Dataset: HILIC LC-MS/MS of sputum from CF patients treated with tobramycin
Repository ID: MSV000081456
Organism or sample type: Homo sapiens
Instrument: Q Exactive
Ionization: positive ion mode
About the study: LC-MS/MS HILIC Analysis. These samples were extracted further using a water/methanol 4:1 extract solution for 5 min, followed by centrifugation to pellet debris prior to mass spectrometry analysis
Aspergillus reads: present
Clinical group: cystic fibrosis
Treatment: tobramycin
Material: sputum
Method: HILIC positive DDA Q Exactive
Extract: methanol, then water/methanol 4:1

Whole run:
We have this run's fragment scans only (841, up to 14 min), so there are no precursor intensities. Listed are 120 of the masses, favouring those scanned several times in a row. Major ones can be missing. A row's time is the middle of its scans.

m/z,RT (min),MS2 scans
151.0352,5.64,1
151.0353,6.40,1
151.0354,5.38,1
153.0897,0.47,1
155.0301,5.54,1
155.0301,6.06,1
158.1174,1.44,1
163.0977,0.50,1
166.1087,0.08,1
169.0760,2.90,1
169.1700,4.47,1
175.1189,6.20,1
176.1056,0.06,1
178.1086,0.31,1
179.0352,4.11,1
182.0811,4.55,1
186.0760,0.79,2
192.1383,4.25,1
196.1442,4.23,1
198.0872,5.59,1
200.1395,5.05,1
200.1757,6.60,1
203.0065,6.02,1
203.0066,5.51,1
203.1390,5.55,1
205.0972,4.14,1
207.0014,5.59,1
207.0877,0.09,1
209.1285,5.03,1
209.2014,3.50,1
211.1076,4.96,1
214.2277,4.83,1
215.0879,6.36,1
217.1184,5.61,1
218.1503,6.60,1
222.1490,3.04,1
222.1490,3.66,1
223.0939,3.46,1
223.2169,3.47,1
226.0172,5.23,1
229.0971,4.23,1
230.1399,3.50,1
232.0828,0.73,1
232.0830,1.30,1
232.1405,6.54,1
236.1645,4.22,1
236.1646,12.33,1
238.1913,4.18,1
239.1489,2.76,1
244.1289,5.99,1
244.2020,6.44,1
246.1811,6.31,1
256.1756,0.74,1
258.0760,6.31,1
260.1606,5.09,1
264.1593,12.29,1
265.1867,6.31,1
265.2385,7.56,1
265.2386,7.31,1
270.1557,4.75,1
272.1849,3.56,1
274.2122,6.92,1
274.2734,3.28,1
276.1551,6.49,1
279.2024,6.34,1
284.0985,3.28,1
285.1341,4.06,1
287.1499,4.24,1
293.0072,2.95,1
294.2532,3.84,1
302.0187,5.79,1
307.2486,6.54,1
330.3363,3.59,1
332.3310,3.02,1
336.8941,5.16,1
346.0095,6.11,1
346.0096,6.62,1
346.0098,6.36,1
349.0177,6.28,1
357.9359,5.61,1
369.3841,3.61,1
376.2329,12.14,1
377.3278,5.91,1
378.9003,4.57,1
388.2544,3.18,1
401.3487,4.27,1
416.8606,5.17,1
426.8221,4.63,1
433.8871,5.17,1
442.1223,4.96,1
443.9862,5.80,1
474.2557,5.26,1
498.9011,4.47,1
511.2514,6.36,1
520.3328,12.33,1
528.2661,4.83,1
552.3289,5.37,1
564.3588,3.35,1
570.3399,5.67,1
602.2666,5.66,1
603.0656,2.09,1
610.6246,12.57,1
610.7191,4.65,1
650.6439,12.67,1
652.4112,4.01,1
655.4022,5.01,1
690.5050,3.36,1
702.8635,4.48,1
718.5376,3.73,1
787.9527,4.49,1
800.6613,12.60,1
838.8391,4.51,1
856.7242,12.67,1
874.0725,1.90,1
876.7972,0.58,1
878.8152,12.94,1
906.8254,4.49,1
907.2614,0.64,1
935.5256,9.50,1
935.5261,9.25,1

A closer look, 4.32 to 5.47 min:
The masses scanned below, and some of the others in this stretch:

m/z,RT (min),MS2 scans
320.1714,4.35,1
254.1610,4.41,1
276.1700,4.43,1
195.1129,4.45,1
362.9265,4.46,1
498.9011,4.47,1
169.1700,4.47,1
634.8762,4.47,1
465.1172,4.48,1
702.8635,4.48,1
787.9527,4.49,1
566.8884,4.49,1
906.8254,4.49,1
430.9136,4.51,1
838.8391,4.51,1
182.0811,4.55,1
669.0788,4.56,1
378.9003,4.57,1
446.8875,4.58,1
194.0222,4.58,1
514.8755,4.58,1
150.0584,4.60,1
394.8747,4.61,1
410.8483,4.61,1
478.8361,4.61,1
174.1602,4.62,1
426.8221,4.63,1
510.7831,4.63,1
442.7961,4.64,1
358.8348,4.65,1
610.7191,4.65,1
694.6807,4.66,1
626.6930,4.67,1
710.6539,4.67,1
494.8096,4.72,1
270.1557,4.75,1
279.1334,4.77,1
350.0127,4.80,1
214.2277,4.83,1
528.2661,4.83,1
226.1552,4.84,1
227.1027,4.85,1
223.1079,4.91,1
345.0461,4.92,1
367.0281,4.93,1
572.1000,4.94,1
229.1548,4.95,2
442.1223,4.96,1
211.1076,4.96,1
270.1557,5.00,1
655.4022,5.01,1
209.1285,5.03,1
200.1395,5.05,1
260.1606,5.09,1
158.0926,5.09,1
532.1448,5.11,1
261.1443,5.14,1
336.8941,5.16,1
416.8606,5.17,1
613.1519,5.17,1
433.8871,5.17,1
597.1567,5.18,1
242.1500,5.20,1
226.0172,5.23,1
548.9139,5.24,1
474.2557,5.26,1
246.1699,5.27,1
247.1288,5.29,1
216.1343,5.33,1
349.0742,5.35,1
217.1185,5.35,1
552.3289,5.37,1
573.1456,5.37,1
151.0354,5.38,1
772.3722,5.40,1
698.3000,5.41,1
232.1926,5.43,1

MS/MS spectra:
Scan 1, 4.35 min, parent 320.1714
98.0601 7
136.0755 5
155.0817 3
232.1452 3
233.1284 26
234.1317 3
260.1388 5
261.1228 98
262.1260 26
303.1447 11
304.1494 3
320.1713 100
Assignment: [M+H]+ of C15H21N5O3; a weak lead is N=C(N)NCCCC1NC(=O)C(Cc2ccc(O)cc2)NC1=O or something close to it.
Peak formulas, by exact mass:
- 320.1713: C15H22N5O3+ precursor
- 303.1447: C15H19N4O3+
- 261.1228: C14H17N2O3+
- 260.1388: C14H18N3O2+
- 233.1284: C13H17N2O2+
- 136.0755: C8H10NO+
- 98.0601: C5H8NO+

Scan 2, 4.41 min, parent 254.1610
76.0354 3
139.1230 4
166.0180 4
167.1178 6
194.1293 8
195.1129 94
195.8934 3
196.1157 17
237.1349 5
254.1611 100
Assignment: [M+H]+ of C11H19N5O2; a weak lead is Verpacamide A, NC(N)=NCCCC1NC(=O)C2CCCN2C1=O or something close to it. Likely class: Carboxylic acids and derivatives.
Peak formulas, by exact mass:
- 254.1611: C11H20N5O2+ precursor
- 237.1349: C11H17N4O2+
- 195.1129: C10H15N2O2+
- 194.1293: C10H16N3O+
- 167.1178: C9H15N2O+
- 139.1230: C8H15N2+

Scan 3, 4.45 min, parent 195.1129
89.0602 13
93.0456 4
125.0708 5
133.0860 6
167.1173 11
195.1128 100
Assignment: Ion C10H15N2O2+, likely [M+H]+ of C10H14N2O2; structure open.
Peak formulas, by exact mass:
- 195.1128: C10H15N2O2+ precursor
- 167.1173: C9H15N2O+
- 125.0708: C6H9N2O+
- 93.0456: C5H5N2+
Chance of each structure for C10H14N2O2 [M+H]+:
- O=C1C2CCCN2C(=O)C2CCCN12 0.30
- N-(1-methyl-2-oxo-1-azaspiro[4.4]non-3-en-4-yl)formamide, CN1C(=O)C=C(NC=O)C12CCCC2 0.03
- none of these 0.67

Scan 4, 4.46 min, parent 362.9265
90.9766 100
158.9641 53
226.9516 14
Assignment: Reads as salt cluster ion.

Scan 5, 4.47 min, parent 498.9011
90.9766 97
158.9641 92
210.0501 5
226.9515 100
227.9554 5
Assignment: Reads as salt cluster ion.

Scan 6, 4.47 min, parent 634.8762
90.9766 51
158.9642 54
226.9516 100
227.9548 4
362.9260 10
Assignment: Reads as salt cluster ion.

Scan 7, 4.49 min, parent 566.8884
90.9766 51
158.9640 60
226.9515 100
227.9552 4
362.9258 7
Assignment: Reads as salt cluster ion.

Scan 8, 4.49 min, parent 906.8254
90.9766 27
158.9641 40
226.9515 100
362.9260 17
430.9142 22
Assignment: Reads as salt cluster ion. A better scan would help confirm this.

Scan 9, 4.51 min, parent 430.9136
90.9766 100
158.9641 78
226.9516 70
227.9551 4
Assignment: Reads as salt cluster ion.

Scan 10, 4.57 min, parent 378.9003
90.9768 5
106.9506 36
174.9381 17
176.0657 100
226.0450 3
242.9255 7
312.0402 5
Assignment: Likely salt cluster ion: C5H5O10Na5K+.

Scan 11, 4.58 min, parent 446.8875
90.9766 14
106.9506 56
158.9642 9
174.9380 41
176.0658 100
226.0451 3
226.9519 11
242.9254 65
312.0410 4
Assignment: Reads as inorganic or metal-containing ion.

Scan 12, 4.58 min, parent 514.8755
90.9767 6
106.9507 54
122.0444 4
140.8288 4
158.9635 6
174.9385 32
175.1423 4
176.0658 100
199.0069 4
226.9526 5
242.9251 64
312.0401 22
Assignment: Reads as inorganic or metal-containing ion.

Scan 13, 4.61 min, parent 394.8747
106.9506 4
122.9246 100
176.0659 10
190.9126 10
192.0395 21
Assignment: Reads as inorganic or metal-containing ion.

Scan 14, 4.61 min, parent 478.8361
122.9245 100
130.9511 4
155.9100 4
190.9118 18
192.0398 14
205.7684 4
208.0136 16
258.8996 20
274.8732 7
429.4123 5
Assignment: Reads as inorganic or metal-containing ion.

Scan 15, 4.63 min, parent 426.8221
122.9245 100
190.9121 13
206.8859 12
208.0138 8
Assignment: Reads as inorganic or metal-containing ion.

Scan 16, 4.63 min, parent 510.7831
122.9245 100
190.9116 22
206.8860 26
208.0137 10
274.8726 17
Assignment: Reads as inorganic or metal-containing ion.

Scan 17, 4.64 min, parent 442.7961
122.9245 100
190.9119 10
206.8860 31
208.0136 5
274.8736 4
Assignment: Reads as inorganic or metal-containing ion.

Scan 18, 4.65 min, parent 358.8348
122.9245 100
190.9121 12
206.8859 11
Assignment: Reads as inorganic or metal-containing ion.

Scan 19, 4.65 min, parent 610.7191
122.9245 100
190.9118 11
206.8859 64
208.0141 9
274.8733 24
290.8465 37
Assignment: Reads as inorganic or metal-containing ion.

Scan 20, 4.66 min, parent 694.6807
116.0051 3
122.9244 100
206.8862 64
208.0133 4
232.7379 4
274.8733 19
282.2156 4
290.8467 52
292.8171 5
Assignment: Reads as inorganic or metal-containing ion.

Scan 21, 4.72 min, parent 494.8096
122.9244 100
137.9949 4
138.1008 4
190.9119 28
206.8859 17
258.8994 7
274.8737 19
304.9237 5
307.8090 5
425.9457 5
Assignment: Reads as inorganic or metal-containing ion.

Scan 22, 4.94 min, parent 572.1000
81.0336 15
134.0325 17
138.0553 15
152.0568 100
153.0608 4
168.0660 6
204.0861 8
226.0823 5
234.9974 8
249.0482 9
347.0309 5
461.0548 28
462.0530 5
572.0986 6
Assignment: [M+Na]+ of C18H24N5O13P; best candidate, uncertain: Nc1ccn(C2OC(CO)C(OP(=O)(O)OCC3OC(n4ccc(=O)[nH]c4=O)C(O)C3O)C2O)c(=O)n1.
Peak formulas, by exact mass:
- 572.0986: C18H24N5NaO13P+ precursor
- 234.9974: C5H9NaO7P+
- 152.0568: C5H6N5O+
- 138.0553: C7H8NO2+
- 134.0325: C4H5N3NaO+
- 81.0336: C5H5O+
Chance of each structure for C18H24N5O13P [M+Na]+:
- Nc1ccn(C2OC(CO)C(OP(=O)(O)OCC3OC(n4ccc(=O)[nH]c4=O)C(O)C3O)C2O)c(=O)n1 0.52
- Nc1ccn(C2OC(COP(=O)(O)OC3C(CO)OC(n4ccc(=O)[nH]c4=O)C3O)C(O)C2O)c(=O)n1 0.04
- none of these 0.44

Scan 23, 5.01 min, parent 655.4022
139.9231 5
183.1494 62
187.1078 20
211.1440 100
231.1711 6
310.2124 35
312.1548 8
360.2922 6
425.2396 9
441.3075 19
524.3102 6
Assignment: Ion C31H55N6O9+, likely [M+H]+ of C31H54N6O9; structure open.
Peak formulas, by exact mass:
- 425.2396: C20H33N4O6+
- 312.1548: C14H22N3O5+
- 310.2124: C16H28N3O3+
- 231.1711: C11H23N2O3+
- 211.1440: C11H19N2O2+
- 187.1078: C8H15N2O3+
- 183.1494: C10H19N2O+

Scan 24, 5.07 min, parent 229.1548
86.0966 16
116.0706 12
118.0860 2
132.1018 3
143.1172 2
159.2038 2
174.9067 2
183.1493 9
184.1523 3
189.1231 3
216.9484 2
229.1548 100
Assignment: Ion C11H21N2O3+, likely [M+H]+ of C11H20N2O3; structure open.
Peak formulas, by exact mass:
- 229.1548: C11H21N2O3+ precursor
- 189.1231: C8H17N2O3+
- 183.1493: C10H19N2O+
- 143.1172: C7H15N2O+
- 132.1018: C6H14NO2+
- 118.0860: C5H12NO2+
- 116.0706: C5H10NO2+
- 86.0966: C5H12N+

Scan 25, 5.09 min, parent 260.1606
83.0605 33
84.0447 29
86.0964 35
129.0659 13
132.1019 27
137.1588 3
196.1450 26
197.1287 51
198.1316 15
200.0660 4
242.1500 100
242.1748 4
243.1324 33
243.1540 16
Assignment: Ion C11H22N3O4+, likely [M+H]+ of C11H21N3O4; structure open.
Peak formulas, by exact mass:
- 242.1500: C11H20N3O3+
- 197.1287: C10H17N2O2+
- 196.1450: C10H18N3O+
- 132.1019: C6H14NO2+
- 129.0659: C5H9N2O2+
- 86.0964: C5H12N+
- 84.0447: C4H6NO+
- 83.0605: C4H7N2+
Chance of each structure for C11H21N3O4 [M+H]+:
- Gln-Ile, CCC(C)C(NC(=O)C(N)CCC(N)=O)C(=O)O 0.10
- Gln-Leu, CC(C)CC(NC(=O)C(N)CCC(N)=O)C(=O)O 0.06
- none of these 0.84

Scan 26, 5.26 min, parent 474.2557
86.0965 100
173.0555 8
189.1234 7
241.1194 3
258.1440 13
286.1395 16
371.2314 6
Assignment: Tentative composition C20H36N5O8+. Another ion of the same compound would help confirm this.
Peak formulas, by exact mass:
- 286.1395: C12H20N3O5+
- 258.1440: C11H20N3O4+
- 189.1234: C8H17N2O3+
- 173.0555: C6H9N2O4+
- 86.0965: C5H12N+

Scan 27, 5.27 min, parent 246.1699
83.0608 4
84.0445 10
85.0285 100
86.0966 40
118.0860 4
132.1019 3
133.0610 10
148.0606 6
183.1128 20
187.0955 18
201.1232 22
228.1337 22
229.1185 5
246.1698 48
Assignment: The ion is C12H24NO4+. Likely class: Fatty Acyls.
Peak formulas, by exact mass:
- 246.1698: C12H24NO4+ precursor
- 187.0955: C9H15O4+
- 148.0606: C5H10NO4+
- 118.0860: C5H12NO2+
- 86.0966: C5H12N+
- 85.0285: C4H5O2+
- 84.0445: C4H6NO+

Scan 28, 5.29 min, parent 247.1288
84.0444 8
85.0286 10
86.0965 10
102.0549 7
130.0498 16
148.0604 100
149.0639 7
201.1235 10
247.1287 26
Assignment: Ion C10H19N2O5+, likely [M+H]+ of C10H18N2O5; structure open.
Peak formulas, by exact mass:
- 247.1287: C10H19N2O5+ precursor
- 201.1235: C9H17N2O3+
- 148.0604: C5H10NO4+
- 130.0498: C5H8NO3+
- 102.0549: C4H8NO2+
- 86.0965: C5H12N+
- 85.0286: C4H5O2+
- 84.0444: C4H6NO+

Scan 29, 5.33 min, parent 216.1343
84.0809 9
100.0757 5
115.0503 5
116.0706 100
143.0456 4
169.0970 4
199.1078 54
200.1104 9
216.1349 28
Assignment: Ion C9H18N3O3+, likely [M+H]+ of C9H17N3O3; structure open.
Peak formulas, by exact mass:
- 216.1349: C9H18N3O3+ precursor
- 199.1078: C9H15N2O3+
- 143.0456: C5H7N2O3+
- 116.0706: C5H10NO2+
- 115.0503: C4H7N2O2+
- 100.0757: C5H10NO+
- 84.0809: C5H10N+
Chance of each structure for C9H17N3O3 [M+H]+:
- 1-[(2S)-2,4-diaminobutanoyl]pyrrolidine-2-carboxylic acid, NCCC(N)C(=O)N1CCCC1C(=O)O (in silico) 0.13
- none of these 0.87

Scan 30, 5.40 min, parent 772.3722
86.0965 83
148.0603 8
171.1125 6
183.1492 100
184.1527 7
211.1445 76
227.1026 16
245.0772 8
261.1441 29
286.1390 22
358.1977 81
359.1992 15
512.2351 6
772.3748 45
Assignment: Ion C33H54N7O14+, likely [M+H]+ of C33H53N7O14; structure open.
Peak formulas, by exact mass:
- 772.3748: C33H54N7O14+ precursor
- 286.1390: C12H20N3O5+
- 261.1441: C11H21N2O5+
- 227.1026: C10H15N2O4+
- 211.1445: C11H19N2O2+
- 183.1492: C10H19N2O+
- 171.1125: C8H15N2O2+
- 148.0603: C5H10NO4+
- 86.0965: C5H12N+

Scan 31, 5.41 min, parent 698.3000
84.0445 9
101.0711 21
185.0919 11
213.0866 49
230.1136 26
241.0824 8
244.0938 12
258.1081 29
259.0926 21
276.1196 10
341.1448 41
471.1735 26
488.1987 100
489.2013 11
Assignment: Low-mass fragments fit 101.0711 C4H9N2O+, 84.0445 C4H6NO+.

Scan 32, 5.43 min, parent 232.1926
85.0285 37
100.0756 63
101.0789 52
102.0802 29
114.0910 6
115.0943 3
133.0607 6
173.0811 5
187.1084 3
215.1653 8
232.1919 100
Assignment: Losses from the precursor: NH3 to 215.1653. Low-mass fragments fit 100.0756 C5H10NO+.

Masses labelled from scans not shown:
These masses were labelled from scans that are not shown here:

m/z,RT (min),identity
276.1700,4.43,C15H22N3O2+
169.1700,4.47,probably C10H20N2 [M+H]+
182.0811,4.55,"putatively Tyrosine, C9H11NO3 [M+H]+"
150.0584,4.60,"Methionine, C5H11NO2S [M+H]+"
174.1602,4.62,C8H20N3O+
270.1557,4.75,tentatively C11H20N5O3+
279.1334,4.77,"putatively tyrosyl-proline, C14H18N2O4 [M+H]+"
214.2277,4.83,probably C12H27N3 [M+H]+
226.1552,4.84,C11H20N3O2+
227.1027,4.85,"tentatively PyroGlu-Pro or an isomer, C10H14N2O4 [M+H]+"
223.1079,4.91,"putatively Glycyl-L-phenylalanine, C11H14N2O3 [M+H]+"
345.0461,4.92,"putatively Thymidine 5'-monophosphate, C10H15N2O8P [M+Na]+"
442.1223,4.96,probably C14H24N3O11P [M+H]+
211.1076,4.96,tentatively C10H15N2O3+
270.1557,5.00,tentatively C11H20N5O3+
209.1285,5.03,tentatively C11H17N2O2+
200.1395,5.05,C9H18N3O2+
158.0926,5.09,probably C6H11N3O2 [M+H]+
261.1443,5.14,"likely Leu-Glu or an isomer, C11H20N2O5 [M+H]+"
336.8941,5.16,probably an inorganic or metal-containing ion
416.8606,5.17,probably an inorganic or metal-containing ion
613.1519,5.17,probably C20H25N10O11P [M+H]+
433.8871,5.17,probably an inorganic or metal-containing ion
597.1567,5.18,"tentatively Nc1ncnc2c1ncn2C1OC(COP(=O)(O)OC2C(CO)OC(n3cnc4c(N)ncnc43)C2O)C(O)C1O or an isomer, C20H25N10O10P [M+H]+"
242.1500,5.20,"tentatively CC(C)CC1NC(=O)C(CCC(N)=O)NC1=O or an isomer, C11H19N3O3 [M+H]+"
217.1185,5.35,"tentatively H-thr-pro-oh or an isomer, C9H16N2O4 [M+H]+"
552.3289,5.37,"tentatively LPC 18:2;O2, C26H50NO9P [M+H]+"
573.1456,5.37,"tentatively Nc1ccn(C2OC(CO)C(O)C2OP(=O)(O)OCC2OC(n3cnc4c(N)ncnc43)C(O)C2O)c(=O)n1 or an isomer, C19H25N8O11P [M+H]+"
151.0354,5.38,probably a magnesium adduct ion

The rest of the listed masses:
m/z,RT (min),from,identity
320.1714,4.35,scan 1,"tentatively N=C(N)NCCCC1NC(=O)C(Cc2ccc(O)cc2)NC1=O or an isomer, C15H21N5O3 [M+H]+"
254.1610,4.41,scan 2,"tentatively Verpacamide A or an isomer, C11H19N5O2 [M+H]+"
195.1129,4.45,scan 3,probably C10H14N2O2 [M+H]+
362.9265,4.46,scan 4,probably a salt cluster ion
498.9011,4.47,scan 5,probably a salt cluster ion
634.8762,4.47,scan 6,probably a salt cluster ion
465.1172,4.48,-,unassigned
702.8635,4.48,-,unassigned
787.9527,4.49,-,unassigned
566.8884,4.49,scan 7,probably a salt cluster ion
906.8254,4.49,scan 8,probably a salt cluster ion
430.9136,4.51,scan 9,probably a salt cluster ion
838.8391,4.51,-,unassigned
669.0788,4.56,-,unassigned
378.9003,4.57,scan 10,probably a salt cluster ion
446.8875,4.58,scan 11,probably an inorganic or metal-containing ion
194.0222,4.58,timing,probably [M+2Na-H]+ of the molecule that gives 150.0584 (Methionine)
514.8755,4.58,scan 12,probably an inorganic or metal-containing ion
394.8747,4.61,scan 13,probably an inorganic or metal-containing ion
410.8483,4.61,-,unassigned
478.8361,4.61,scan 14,probably an inorganic or metal-containing ion
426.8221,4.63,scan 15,probably an inorganic or metal-containing ion
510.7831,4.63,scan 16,probably an inorganic or metal-containing ion
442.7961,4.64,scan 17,probably an inorganic or metal-containing ion
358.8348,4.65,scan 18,probably an inorganic or metal-containing ion
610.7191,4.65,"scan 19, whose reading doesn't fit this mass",unassigned
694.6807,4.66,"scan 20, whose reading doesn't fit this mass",unassigned
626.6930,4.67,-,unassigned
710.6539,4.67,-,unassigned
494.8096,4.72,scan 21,probably an inorganic or metal-containing ion
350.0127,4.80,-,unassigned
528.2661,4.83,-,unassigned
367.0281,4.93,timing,probably [M+2Na-H]+ of the molecule that gives 345.0461 (putatively Thymidine 5'-monophosphate)
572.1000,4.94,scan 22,"tentatively Nc1ccn(C2OC(CO)C(OP(=O)(O)OCC3OC(n4ccc(=O)[nH]c4=O)C(O)C3O)C2O)c(=O)n1, C18H24N5O13P [M+Na]+"
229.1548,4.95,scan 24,probably C11H20N2O3 [M+H]+
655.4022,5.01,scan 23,probably C31H54N6O9 [M+H]+
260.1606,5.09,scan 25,probably C11H21N3O4 [M+H]+
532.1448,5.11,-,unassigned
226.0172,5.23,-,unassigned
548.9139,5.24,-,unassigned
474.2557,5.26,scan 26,tentatively C20H36N5O8+
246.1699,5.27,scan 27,C12H24NO4+
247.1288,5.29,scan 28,probably C10H18N2O5 [M+H]+
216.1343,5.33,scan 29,probably C9H17N3O3 [M+H]+
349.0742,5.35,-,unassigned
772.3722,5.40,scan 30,probably C33H53N7O14 [M+H]+
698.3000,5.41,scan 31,unassigned
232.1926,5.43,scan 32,unassigned

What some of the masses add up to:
- At 4.60 min, 2 masses probably come from one molecule, Methionine (C5H11NO2S): 150.0584 [M+H]+ and 194.0222 [M+2Na-H]+.
- At 4.92 min, 2 masses probably come from one molecule, putatively Thymidine 5'-monophosphate (C10H15N2O8P): 345.0461 [M+Na]+ and 367.0281 [M+2Na-H]+.